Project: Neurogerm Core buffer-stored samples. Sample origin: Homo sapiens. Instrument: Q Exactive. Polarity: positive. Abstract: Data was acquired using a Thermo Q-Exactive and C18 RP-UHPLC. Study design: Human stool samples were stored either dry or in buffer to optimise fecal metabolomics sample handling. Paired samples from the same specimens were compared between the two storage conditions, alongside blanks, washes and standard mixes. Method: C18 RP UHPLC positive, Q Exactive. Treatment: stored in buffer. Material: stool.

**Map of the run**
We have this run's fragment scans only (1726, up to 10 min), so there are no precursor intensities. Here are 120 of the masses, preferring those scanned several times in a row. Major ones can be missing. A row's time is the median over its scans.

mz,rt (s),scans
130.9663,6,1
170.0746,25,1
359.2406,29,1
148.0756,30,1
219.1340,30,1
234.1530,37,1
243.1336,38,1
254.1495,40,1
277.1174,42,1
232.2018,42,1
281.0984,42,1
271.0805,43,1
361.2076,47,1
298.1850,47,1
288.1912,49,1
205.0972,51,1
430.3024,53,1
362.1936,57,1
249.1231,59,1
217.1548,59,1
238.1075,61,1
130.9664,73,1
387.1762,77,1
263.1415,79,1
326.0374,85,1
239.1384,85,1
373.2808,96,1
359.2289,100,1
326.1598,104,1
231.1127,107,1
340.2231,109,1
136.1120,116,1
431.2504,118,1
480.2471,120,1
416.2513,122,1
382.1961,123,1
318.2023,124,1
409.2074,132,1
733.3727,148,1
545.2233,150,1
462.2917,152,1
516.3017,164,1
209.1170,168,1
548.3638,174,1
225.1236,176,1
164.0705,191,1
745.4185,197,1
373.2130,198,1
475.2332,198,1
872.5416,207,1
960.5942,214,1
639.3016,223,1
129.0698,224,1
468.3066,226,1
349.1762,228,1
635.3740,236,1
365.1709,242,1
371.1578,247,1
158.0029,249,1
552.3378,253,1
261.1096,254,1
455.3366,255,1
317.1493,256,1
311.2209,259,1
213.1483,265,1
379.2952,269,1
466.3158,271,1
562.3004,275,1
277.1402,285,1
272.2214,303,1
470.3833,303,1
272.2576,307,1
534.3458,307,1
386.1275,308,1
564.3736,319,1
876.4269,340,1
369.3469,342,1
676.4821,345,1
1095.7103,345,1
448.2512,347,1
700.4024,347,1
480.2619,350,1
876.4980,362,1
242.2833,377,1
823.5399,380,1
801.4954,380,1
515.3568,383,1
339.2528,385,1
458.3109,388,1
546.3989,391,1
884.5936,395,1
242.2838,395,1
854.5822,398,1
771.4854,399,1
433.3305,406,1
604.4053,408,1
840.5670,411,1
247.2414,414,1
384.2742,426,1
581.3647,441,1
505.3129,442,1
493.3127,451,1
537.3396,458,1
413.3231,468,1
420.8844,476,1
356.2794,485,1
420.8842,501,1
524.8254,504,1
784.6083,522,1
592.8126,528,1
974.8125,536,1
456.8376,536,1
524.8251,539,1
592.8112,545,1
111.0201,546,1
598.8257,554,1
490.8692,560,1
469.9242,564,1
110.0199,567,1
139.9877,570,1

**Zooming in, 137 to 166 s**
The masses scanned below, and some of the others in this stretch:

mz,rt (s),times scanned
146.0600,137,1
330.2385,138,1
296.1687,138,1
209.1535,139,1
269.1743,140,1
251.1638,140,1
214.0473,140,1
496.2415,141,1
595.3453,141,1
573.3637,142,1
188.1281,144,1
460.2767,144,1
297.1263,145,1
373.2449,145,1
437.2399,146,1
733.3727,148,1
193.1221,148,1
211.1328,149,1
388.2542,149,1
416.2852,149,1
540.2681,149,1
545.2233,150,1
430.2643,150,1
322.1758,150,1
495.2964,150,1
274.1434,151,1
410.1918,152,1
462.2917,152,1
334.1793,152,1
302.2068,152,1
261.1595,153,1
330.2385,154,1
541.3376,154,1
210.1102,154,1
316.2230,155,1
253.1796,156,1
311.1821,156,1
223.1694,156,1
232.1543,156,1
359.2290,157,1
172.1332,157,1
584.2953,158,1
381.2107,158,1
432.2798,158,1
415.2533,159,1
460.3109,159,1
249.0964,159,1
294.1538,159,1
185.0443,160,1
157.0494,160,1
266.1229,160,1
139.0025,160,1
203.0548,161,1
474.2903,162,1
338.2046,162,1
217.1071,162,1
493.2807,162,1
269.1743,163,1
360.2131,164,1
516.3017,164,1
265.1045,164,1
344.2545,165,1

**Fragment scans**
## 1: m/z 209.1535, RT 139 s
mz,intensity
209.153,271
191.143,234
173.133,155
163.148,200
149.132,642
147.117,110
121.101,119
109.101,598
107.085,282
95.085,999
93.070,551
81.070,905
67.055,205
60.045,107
Ion formula C13H21O2+; adduct and structure open.
Fragment ions: 67.055 C5H7+ (loss of C8H14O2) | 81.070 C6H9+ (loss of C7H12O2) | 93.070 C7H9+ (loss of C6H12O2) | 95.085 C7H11+ (loss of C6H10O2) | 107.085 C8H11+ (loss of C5H10O2) | 109.101 C8H13+ (loss of C5H8O2) | 121.101 C9H13+ (loss of C4H8O2) | 147.117 C11H15+ (loss of C2H6O2) | 149.132 C11H17+ (loss of C2H4O2) | 163.148 C12H19+ (loss of CH2O2) | 173.133 C13H17+ (loss of 2 H2O) | 191.143 C13H19O+ (loss of H2O) | 209.153 precursor

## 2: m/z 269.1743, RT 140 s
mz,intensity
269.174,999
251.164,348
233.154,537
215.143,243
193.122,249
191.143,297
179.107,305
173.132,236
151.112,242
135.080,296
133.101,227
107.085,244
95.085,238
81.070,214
Ion formula C15H25O4+; adduct and structure open.
Fragment ions: 81.070 C6H9+ (loss of C9H16O4) | 95.085 C7H11+ (loss of C8H14O4) | 107.085 C8H11+ (loss of C7H14O4) | 133.101 C10H13+ (loss of C5H12O4) | 135.080 C9H11O+ (loss of C6H14O3) | 151.112 C10H15O+ (loss of C5H10O3) | 173.132 C13H17+ | 179.107 C11H15O2+ (loss of C4H10O2) | 191.143 C13H19O+ (loss of C2H6O3) | 193.122 C12H17O2+ (loss of C3H8O2) | 215.143 C15H19O+ (loss of 3 H2O) | 233.154 C15H21O2+ (loss of 2 H2O) | 251.164 C15H23O3+ (loss of H2O) | 269.174 precursor

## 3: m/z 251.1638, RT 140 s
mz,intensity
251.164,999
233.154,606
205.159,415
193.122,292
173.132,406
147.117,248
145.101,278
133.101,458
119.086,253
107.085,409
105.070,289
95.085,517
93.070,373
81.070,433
Ion formula C15H23O3+; adduct and structure open.
Fragment ions: 81.070 C6H9+ (loss of C9H14O3) | 93.070 C7H9+ (loss of C8H14O3) | 95.085 C7H11+ (loss of C8H12O3) | 105.070 C8H9+ (loss of C7H14O3) | 107.085 C8H11+ (loss of C7H12O3) | 119.086 C9H11+ (loss of C6H12O3) | 133.101 C10H13+ (loss of C5H10O3) | 145.101 C11H13+ (loss of C4H10O3) | 147.117 C11H15+ (loss of C4H8O3) | 173.132 C13H17+ (loss of C2H6O3) | 193.122 C12H17O2+ (loss of C3H6O) | 205.159 C14H21O+ (loss of CH2O2) | 233.154 C15H21O2+ (loss of H2O) | 251.164 precursor

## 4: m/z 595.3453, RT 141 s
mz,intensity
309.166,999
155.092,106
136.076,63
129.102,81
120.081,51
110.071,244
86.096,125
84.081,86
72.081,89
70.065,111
By mass alone: 155.092 C6H11N4O+, 136.076 C8H10NO+, 129.102 C6H13N2O+, 120.081 C8H10N+, 110.071 C5H8N3+, 86.096 C5H12N+, 84.081 C5H10N+, 72.081 C4H10N+, 70.065 C4H8N+. Often a marker: 110.071 (histidine immonium); isomers are possible. Tentative formulas, best first: C28H47N6O8+ 0.09. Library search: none.

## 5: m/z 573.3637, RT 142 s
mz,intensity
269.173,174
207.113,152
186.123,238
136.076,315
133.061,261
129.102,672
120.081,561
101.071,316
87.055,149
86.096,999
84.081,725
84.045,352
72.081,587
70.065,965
By mass alone: 136.076 C8H10NO+, 129.102 C6H13N2O+, 120.081 C8H10N+, 101.071 C4H9N2O+, 87.055 C3H7N2O+, 86.096 C5H12N+, 84.081 C5H10N+, 84.045 C4H6NO+, 72.081 C4H10N+, 70.065 C4H8N+. Often a marker: 136.076 (tyrosine immonium), 120.081 (phenylalanine immonium), 86.096 (leucine or isoleucine immonium); isomers are possible. Tentative formulas, best first: C31H49N4O6+ 0.36. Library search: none.

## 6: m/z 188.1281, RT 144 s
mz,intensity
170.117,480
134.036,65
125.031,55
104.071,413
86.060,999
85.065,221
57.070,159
Ion C9H18NO3+, likely [M+H]+ of C9H17NO3; structure open. Likely class: Carboxylic acids and derivatives.
Fragment ions: 57.070 C4H9+ (loss of C5H9NO3) | 85.065 C5H9O+ (loss of C4H9NO2) | 86.060 C4H8NO+ (loss of C5H10O2) | 104.071 C4H10NO2+ (loss of C5H8O) | 170.117 C9H16NO2+ (loss of H2O)

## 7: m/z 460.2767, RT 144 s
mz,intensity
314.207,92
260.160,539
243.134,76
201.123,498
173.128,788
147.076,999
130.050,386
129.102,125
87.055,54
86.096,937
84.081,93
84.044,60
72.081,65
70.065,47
Ion C20H38N5O7+, likely [M+H]+ of C20H37N5O7; structure open.
Fragment ions: 70.065 C4H8N+ | 72.081 C4H10N+ | 84.044 C4H6NO+ | 84.081 C5H10N+ | 86.096 C5H12N+ | 87.055 C3H7N2O+ | 129.102 C6H13N2O+ | 130.050 C5H8NO3+ | 147.076 C5H11N2O3+ | 173.128 C8H17N2O2+ | 201.123 C9H17N2O3+ | 243.134 C11H19N2O4+ | 260.160 C11H22N3O4+ | 314.207 C15H28N3O4+ (loss of C5H10N2O3)

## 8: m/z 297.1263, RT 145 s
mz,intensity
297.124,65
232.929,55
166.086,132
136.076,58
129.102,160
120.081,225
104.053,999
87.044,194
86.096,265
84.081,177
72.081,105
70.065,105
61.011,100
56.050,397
Tentative: H-Met-Phe-OH (C14H20N2O3S, [M+H]+), CSCCC(N)C(=O)NC(Cc1ccccc1)C(=O)O, or a close isomer. Belongs to Organic acids and derivatives > Carboxylic acids and derivatives.
Fragment ions: 56.050 C3H6N+ | 61.011 C2H5S+ | 70.065 C4H8N+ | 72.081 C4H10N+ | 84.081 C5H10N+ | 86.096 C5H12N+ | 104.053 C4H10NS+ (loss of C10H11NO3) | 120.081 C8H10N+ (loss of C6H11NO3S) | 166.086 C9H12NO2+ (loss of C5H9NOS) | 297.124 precursor

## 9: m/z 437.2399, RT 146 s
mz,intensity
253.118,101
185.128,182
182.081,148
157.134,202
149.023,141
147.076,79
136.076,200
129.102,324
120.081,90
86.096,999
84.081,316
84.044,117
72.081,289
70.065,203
By mass alone: 157.134 C8H17N2O+, 147.076 C5H11N2O3+, 136.076 C8H10NO+, 129.102 C6H13N2O+, 120.081 C8H10N+, 86.096 C5H12N+, 84.081 C5H10N+, 84.044 C4H6NO+, 72.081 C4H10N+, 70.065 C4H8N+. Often a marker: 136.076 (tyrosine immonium), 86.096 (leucine or isoleucine immonium), 84.081 (lysine or pipecolate immonium); isomers are possible. Tentative formulas, best first: C21H33N4O6+ 0.10. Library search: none.

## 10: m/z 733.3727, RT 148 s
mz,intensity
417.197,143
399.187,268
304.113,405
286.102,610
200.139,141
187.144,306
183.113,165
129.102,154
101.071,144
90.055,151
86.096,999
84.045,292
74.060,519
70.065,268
By mass alone: 129.102 C6H13N2O+, 101.071 C4H9N2O+, 90.055 C3H8NO2+, 86.096 C5H12N+, 84.045 C4H6NO+, 74.060 C3H8NO+, 70.065 C4H8N+. Often a marker: 86.096 (leucine or isoleucine immonium), 84.045 (glutamate or glutamine fragment), 70.065 (proline immonium); isomers are possible. No confident formula. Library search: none.

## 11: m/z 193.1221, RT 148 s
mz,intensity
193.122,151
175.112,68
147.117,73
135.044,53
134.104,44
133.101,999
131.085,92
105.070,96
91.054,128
Ion formula C12H17O2+; adduct and structure open.
Fragment ions: 91.054 C7H7+ (loss of C5H10O2) | 105.070 C8H9+ (loss of C4H8O2) | 131.085 C10H11+ (loss of C2H6O2) | 133.101 C10H13+ (loss of C2H4O2) | 135.044 C8H7O2+ (loss of C4H10) | 147.117 C11H15+ (loss of CH2O2) | 175.112 C12H15O+ (loss of H2O) | 193.122 precursor

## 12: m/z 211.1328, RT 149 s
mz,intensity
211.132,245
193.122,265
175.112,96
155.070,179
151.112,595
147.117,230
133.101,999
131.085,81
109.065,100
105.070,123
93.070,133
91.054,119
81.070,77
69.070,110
C12H18O3, seen as [M+H]+. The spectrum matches Jasmonic acid, CCC=CCC1C(=O)CCC1CC(=O)O (MSI level 2). Compound class: Lipids and lipid-like molecules > Fatty Acyls.
Fragment ions: 69.070 C5H9+ (*CC=CCC) | 81.070 C6H9+ (loss of C6H10O3) | 91.054 C7H7+ (loss of C5H12O3) | 93.070 C7H9+ (loss of C5H10O3) | 105.070 C8H9+ (loss of C4H10O3) | 109.065 C7H9O+ (loss of C5H10O2) | 131.085 C10H11+ | 133.101 C10H13+ (loss of C2H6O3) | 147.117 C11H15+ (loss of CH2O2 + H2O) | 151.112 C10H15O+ (*C1CCC(=O)C1CC=CCC) | 155.070 C8H11O3+ (*CC1C(=O)CCC1CC(=O)O) | 175.112 C12H15O+ (loss of 2 H2O) | 193.122 C12H17O2+ (loss of H2O) | 211.132 precursor

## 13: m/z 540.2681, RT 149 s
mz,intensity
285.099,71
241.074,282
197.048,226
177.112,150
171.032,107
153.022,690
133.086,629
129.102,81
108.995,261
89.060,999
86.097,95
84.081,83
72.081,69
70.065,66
By mass alone: 133.086 C6H13O3+, 129.102 C6H13N2O+, 89.060 C4H9O2+, 86.097 C5H12N+, 84.081 C5H10N+, 72.081 C4H10N+, 70.065 C4H8N+. Often a marker: 133.086 (polyethylene glycol unit), 89.060 (polyethylene glycol unit); isomers are possible. No confident formula. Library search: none.

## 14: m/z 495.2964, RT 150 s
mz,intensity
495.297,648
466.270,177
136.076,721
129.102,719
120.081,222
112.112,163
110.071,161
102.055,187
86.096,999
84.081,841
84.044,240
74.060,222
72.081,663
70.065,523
Ion C28H39N4O4+, likely [M+H]+ of C28H38N4O4; structure open.
Fragment ions: 70.065 C4H8N+ | 72.081 C4H10N+ | 74.060 C3H8NO+ | 84.044 C4H6NO+ | 84.081 C5H10N+ | 86.096 C5H12N+ | 102.055 C4H8NO2+ | 110.071 C5H8N3+ | 112.112 C7H14N+ | 120.081 C8H10N+ | 129.102 C6H13N2O+ | 136.076 C8H10NO+ | 466.270 C27H36N3O4+ (loss of CH3N) | 495.297 precursor
Ranked candidates for C28H38N4O4 [M+H]+: O=C1CC2NCCCNCCCCN(CCCN1)C(=O)CCc1ccc(O)c(c1)Oc1ccc2cc1 (in silico), p=0.17 | something else, p=0.83

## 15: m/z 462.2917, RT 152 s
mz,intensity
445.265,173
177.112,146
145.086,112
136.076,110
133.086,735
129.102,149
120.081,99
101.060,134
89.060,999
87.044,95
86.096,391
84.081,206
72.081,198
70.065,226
Best ion formula, uncertain: C19H44NO11+. A better scan would help confirm this.
Fragment ions: 87.044 C4H7O2+ | 89.060 C4H9O2+ | 101.060 C5H9O2+ | 133.086 C6H13O3+ | 145.086 C7H13O3+ | 177.112 C8H17O4+ | 445.265 C19H41O11+ (loss of NH3)

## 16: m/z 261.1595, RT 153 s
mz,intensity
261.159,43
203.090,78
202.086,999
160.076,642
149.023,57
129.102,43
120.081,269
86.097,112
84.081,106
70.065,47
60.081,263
[M]+ of C15H21N2O2, probably COC(=O)C(Cc1c[nH]c2ccccc12)[N+](C)(C)C. Likely class: Carboxylic acids and derivatives.
Fragment ions: 60.081 C3H10N+ protonated trimethylamine | 70.065 C4H8N+ (loss of C11H13NO2) | 84.081 C5H10N+ (loss of C10H11NO2) | 86.097 C5H12N+ (loss of C10H9NO2) | 120.081 C8H10N+ (loss of C7H11NO2) | 129.102 C6H13N2O+ (loss of C9H8O) | 160.076 C10H10NO+ (loss of C5H11NO) | 202.086 C12H12NO2+ (*C(Cc1c[nH]c2ccccc12)C(=O)OC) | 261.159 precursor
Ranked candidates for C15H21N2O2 [M]+: COC(=O)C(Cc1c[nH]c2ccccc12)[N+](C)(C)C, p=0.70 | something else, p=0.30

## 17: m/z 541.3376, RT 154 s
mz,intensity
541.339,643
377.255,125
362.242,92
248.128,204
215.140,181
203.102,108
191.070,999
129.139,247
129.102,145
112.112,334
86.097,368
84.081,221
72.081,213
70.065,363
Ion C30H45N4O5+, likely [M+H]+ of C30H44N4O5; structure open.
Fragment ions: 70.065 C4H8N+ | 72.081 C4H10N+ | 84.081 C5H10N+ | 86.097 C5H12N+ | 112.112 C7H14N+ | 129.102 C6H13N2O+ | 129.139 C7H17N2+ | 191.070 C11H11O3+ | 203.102 C8H15N2O4+ | 215.140 C10H19N2O3+ | 248.128 C14H18NO3+ | 377.255 C20H33N4O3+ (loss of C10H12O2) | 541.339 precursor
Ranked candidates for C30H44N4O5 [M+H]+: COc1ccc(C=CC(=O)NCCCNCCCCNCCCNC(=O)CCc2ccc(O)cc2)cc1OC (in silico), p=0.06 | COc1ccc(C=CC(=O)NCCCNCCCCN(CCCN)C(=O)CCc2ccc(O)cc2)cc1OC (in silico), p=0.04 | something else, p=0.90

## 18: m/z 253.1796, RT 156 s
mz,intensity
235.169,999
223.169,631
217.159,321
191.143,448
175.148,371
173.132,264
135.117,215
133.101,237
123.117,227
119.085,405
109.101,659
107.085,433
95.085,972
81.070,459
Neutral losses: H2O to 235.169, CH2O to 223.169, 2 H2O to 217.159. By mass alone: 135.117 C10H15+, 133.101 C10H13+, 123.117 C9H15+, 119.085 C9H11+, 109.101 C8H13+, 107.085 C8H11+, 95.085 C7H11+, 81.070 C6H9+. No confident formula. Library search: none.

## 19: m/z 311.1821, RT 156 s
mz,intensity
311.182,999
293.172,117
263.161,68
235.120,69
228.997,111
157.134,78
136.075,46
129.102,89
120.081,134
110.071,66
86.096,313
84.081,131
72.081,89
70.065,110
Neutral losses: H2O to 293.172. Tentative formulas, best first: C13H23N6O3+ 0.87. Assuming C13H23N6O3+: assigned product ions: 293.172 C13H21N6O2+, 263.161 C12H19N6O+, 157.134 C8H17N2O+, 136.075 C8H10NO+, 129.102 C6H13N2O+, 120.081 C8H10N+, 110.071 C5H8N3+, 86.096 C5H12N+, 84.081 C5H10N+, 72.081 C4H10N+, 70.065 C4H8N+. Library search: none.

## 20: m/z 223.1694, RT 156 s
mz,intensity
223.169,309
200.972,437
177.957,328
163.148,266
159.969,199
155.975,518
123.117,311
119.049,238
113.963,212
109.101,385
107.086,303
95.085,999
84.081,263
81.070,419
Neutral losses: C2H4O2 to 163.148. By mass alone: 163.148 C12H19+, 123.117 C9H15+, 109.101 C8H13+, 107.086 C8H11+, 95.085 C7H11+, 81.070 C6H9+. No confident formula. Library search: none.

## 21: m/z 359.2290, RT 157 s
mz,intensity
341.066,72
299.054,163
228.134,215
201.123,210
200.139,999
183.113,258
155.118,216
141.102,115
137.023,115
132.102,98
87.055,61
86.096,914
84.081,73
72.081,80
[M+H]+ of C16H30N4O5; a weak lead is Asn-Leu-Ile, CCC(C)C(NC(=O)C(CC(C)C)NC(=O)C(N)CC(N)=O)C(=O)O or something close to it. Likely class: Polypeptides.
Fragment ions: 72.081 C4H10N+ | 84.081 C5H10N+ | 86.096 C5H12N+ | 87.055 C3H7N2O+ | 132.102 C6H14NO2+ | 137.023 C7H5O3+ | 141.102 C7H13N2O+ | 155.118 C8H15N2O+ | 183.113 C9H15N2O2+ (loss of C7H16N2O3) | 200.139 C9H18N3O2+ (loss of C7H13NO3) | 201.123 C9H17N2O3+ (loss of C7H14N2O2) | 228.134 C10H18N3O3+ (loss of C6H13NO2)

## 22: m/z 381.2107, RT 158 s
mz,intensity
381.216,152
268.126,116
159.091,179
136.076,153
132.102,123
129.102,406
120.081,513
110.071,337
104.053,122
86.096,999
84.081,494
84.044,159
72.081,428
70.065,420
Appears at about the same time as scan 21, and the two masses fit one molecule, C16H30N4O5, as [M+H]+ there and [M+Na]+ here. The ion is then C16H30N4NaO5+.
Fragment ions: 70.065 C4H8N+ | 72.081 C4H10N+ | 84.044 C4H6NO+ | 84.081 C5H10N+ | 86.096 C5H12N+ | 110.071 C5H8N3+ | 120.081 C8H10N+ | 129.102 C6H13N2O+ | 132.102 C6H14NO2+ | 136.076 C8H10NO+ | 159.091 C10H11N2+ | 268.126 C10H19N3NaO4+ (loss of C6H11NO)

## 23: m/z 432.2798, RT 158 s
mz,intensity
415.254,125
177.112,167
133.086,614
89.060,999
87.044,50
[M+NH4]+ of C18H38O10, probably Nonaethylene glycol, OCCOCCOCCOCCOCCOCCOCCOCCOCCO. Likely class: Organooxygen compounds.
Fragment ions: 87.044 C4H7O2+ | 89.060 C4H9O2+ (*CCOCCO) | 133.086 C6H13O3+ (*CCOCCOCCO) | 177.112 C8H17O4+ (*CCOCCOCCOCCO) | 415.254 C18H39O10+ (loss of NH3)
Ranked candidates for C18H38O10 [M+NH4]+: Nonaethylene glycol, OCCOCCOCCOCCOCCOCCOCCOCCOCCO, p=0.88 | something else, p=0.12

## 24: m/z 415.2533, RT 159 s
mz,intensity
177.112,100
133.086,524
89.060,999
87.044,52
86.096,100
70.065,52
Appears at about the same time as scan 23, and together they fit one molecule, C18H38O10, as [M+NH4]+ there and [M+H]+ here. From this scan alone: By mass alone: 133.086 C6H13O3+, 89.060 C4H9O2+, 87.044 C4H7O2+, 86.096 C5H12N+, 70.065 C4H8N+. Often a marker: 133.086 (polyethylene glycol unit), 89.060 (polyethylene glycol unit); isomers are possible. Tentative formulas, best first: C19H35N4O6+ 0.08. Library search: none.

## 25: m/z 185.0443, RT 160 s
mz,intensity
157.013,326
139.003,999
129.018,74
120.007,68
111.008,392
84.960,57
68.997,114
Ion C8H9O5+, likely [M+H]+ of C8H8O5; structure open.
Fragment ions: 68.997 C3HO2+ (loss of C5H8O3) | 111.008 C5H3O3+ (loss of C3H6O2) | 129.018 C5H5O4+ (loss of C3H4O) | 157.013 C6H5O5+ (loss of C2H4)
Ranked candidates for C8H8O5 [M+H]+: ethyl 2-(2,5-dioxofuran-3-yl)acetate, CCOC(=O)CC1=CC(=O)OC1=O, p=0.12 | ethyl 3-hydroxy-4-oxopyran-2-carboxylate, CCOC(=O)c1occc(=O)c1O, p=0.03 | something else, p=0.85

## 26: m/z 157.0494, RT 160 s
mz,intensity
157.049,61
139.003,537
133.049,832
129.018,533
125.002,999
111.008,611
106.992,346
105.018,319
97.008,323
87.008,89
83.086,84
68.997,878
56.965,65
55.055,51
Ion formula C7H9O4+; adduct and structure open.

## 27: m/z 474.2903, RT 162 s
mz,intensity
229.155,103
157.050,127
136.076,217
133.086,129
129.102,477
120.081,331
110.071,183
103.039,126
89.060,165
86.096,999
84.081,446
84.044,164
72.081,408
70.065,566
Best ion formula, uncertain: C21H40N5O7+.
Fragment ions: 70.065 C4H8N+ | 72.081 C4H10N+ | 84.044 C4H6NO+ | 84.081 C5H10N+ | 86.096 C5H12N+ | 89.060 C4H9O2+ | 103.039 C4H7O3+ | 110.071 C5H8N3+ | 120.081 C8H10N+ | 129.102 C6H13N2O+ | 133.086 C6H13O3+ | 136.076 C8H10NO+ | 157.050 C7H9O4+ | 229.155 C11H21N2O3+

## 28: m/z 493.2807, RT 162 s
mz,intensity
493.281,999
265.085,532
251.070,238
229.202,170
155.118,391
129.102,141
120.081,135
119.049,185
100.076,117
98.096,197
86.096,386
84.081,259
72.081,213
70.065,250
Best ion formula, uncertain: C28H37N4O4+.
Fragment ions: 70.065 C4H8N+ | 72.081 C4H10N+ | 84.081 C5H10N+ | 86.096 C5H12N+ | 98.096 C6H12N+ | 100.076 C5H10NO+ | 119.049 C8H7O+ | 120.081 C8H10N+ | 129.102 C6H13N2O+ | 155.118 C8H15N2O+ | 229.202 C11H25N4O+ | 251.070 C16H11O3+ | 265.085 C17H13O3+ | 493.281 precursor
Ranked candidates for C28H36N4O4 [M+H]+: O=C1C2c3cc(ccc3OC2c2ccc(O)cc2)C2CC(O)=NCCCN1CCCCNCCCN2, p=0.21 | something else, p=0.79

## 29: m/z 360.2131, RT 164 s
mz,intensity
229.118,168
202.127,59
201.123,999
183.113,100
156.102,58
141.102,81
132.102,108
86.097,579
Ion C16H30N3O6+, likely [M+H]+ of C16H29N3O6; structure open. Likely class: Polypeptides.
Fragment ions: 86.097 C5H12N+ | 132.102 C6H14NO2+ | 141.102 C7H13N2O+ | 156.102 C8H14NO2+ | 183.113 C9H15N2O2+ (loss of C7H15NO4) | 201.123 C9H17N2O3+ (loss of C7H13NO3) | 229.118 C10H17N2O4+ (loss of C6H13NO2)
Ranked candidates for C16H29N3O6 [M+H]+: Asp-Ile-Ile, CCC(C)C(NC(=O)C(NC(=O)C(N)CC(=O)O)C(C)CC)C(=O)O, p=0.11 | Asp-Leu-Ile, CCC(C)C(NC(=O)C(CC(C)C)NC(=O)C(N)CC(=O)O)C(=O)O, p=0.08 | Asp-Leu-Leu, CC(C)CC(NC(=O)C(CC(C)C)NC(=O)C(N)CC(=O)O)C(=O)O, p=0.07 | Asp-Ile-Leu, CCC(C)C(NC(=O)C(N)CC(=O)O)C(=O)NC(CC(C)C)C(=O)O, p=0.07 | something else, p=0.67

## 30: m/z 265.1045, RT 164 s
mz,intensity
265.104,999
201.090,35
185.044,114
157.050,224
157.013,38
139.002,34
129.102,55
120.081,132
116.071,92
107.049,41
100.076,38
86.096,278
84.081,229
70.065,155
By mass alone: 157.050 C7H9O4+, 157.013 C6H5O5+, 129.102 C6H13N2O+, 120.081 C8H10N+, 116.071 C5H10NO2+, 107.049 C7H7O+, 100.076 C5H10NO+, 86.096 C5H12N+, 84.081 C5H10N+, 70.065 C4H8N+. Often a marker: 120.081 (phenylalanine immonium), 86.096 (leucine or isoleucine immonium), 84.081 (lysine or pipecolate immonium); isomers are possible. No confident formula. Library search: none.

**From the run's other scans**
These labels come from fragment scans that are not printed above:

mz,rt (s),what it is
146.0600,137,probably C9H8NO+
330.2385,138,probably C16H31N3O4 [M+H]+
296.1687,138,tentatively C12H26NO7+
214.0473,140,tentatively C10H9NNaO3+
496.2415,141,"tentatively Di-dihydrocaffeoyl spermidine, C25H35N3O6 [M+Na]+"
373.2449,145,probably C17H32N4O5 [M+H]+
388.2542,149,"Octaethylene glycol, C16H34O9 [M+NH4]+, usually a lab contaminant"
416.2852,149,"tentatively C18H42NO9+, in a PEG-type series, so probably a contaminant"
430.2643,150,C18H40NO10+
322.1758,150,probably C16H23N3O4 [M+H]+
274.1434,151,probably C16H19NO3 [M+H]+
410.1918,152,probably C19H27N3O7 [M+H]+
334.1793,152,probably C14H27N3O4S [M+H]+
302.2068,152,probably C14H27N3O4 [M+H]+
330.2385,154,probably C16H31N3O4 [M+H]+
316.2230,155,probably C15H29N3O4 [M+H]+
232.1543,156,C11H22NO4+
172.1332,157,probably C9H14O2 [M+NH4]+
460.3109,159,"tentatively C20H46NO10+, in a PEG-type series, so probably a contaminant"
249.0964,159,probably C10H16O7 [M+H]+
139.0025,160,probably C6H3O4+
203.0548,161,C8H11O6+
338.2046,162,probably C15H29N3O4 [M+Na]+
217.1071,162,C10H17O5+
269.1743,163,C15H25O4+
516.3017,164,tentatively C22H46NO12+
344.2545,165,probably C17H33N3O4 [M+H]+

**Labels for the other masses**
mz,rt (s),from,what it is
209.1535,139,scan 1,C13H21O2+
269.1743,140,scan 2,C15H25O4+
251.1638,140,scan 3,C15H23O3+
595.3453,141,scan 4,unassigned
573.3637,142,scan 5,unassigned
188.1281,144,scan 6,probably C9H17NO3 [M+H]+
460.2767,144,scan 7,probably C20H37N5O7 [M+H]+
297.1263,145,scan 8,"tentatively H-Met-Phe-OH or an isomer, C14H20N2O3S [M+H]+"
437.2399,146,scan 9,unassigned
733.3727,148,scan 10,unassigned
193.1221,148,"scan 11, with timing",probably [M+H-H2O]+ of the molecule that gives 211.1328 (putatively Jasmonic acid)
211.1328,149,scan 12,"putatively Jasmonic acid, C12H18O3 [M+H]+"
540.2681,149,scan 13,unassigned
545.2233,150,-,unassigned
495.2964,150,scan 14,probably C28H38N4O4 [M+H]+
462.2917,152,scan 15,tentatively C19H44NO11+
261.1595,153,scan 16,"likely COC(=O)C(Cc1c[nH]c2ccccc12)[N+](C)(C)C, C15H21N2O2 [M]+"
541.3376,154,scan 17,probably C30H44N4O5 [M+H]+
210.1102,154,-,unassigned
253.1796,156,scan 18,unassigned
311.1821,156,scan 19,unassigned
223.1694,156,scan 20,unassigned
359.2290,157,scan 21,"tentatively Asn-Leu-Ile or an isomer, C16H30N4O5 [M+H]+"
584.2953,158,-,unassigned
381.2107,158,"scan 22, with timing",probably [M+Na]+ of the molecule that gives 359.2290 (tentatively Asn-Leu-Ile or an isomer)
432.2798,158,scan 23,"likely Nonaethylene glycol, C18H38O10 [M+NH4]+, usually a lab contaminant"
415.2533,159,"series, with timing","probably [M+H]+ of the molecule that gives 432.2798 (likely Nonaethylene glycol), usually a lab contaminant"
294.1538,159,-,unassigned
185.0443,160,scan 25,probably C8H8O5 [M+H]+
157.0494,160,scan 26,probably C7H9O4+
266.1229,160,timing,probably [M+NH4]+ of the molecule that gives 249.0964 (C10H16O7)
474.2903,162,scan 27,tentatively C21H40N5O7+
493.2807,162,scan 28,tentatively C28H37N4O4+
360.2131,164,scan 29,probably C16H29N3O6 [M+H]+
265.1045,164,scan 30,unassigned

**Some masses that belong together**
- At 149 s, 2 masses probably come from one molecule, putatively Jasmonic acid (C12H18O3): 211.1328 [M+H]+ and 193.1221 [M+H-H2O]+.
- At 157 s, 2 masses probably come from one molecule, tentatively Asn-Leu-Ile or an isomer (C16H30N4O5): 359.2290 [M+H]+ and 381.2107 [M+Na]+.
- At 158 s, 2 masses probably come from one molecule, likely Nonaethylene glycol (C18H38O10), usually a lab contaminant: 432.2798 [M+NH4]+ and 415.2533 [M+H]+.
- At 159 s, 2 masses probably come from one molecule, C10H16O7: 249.0964 [M+H]+ and 266.1229 [M+NH4]+.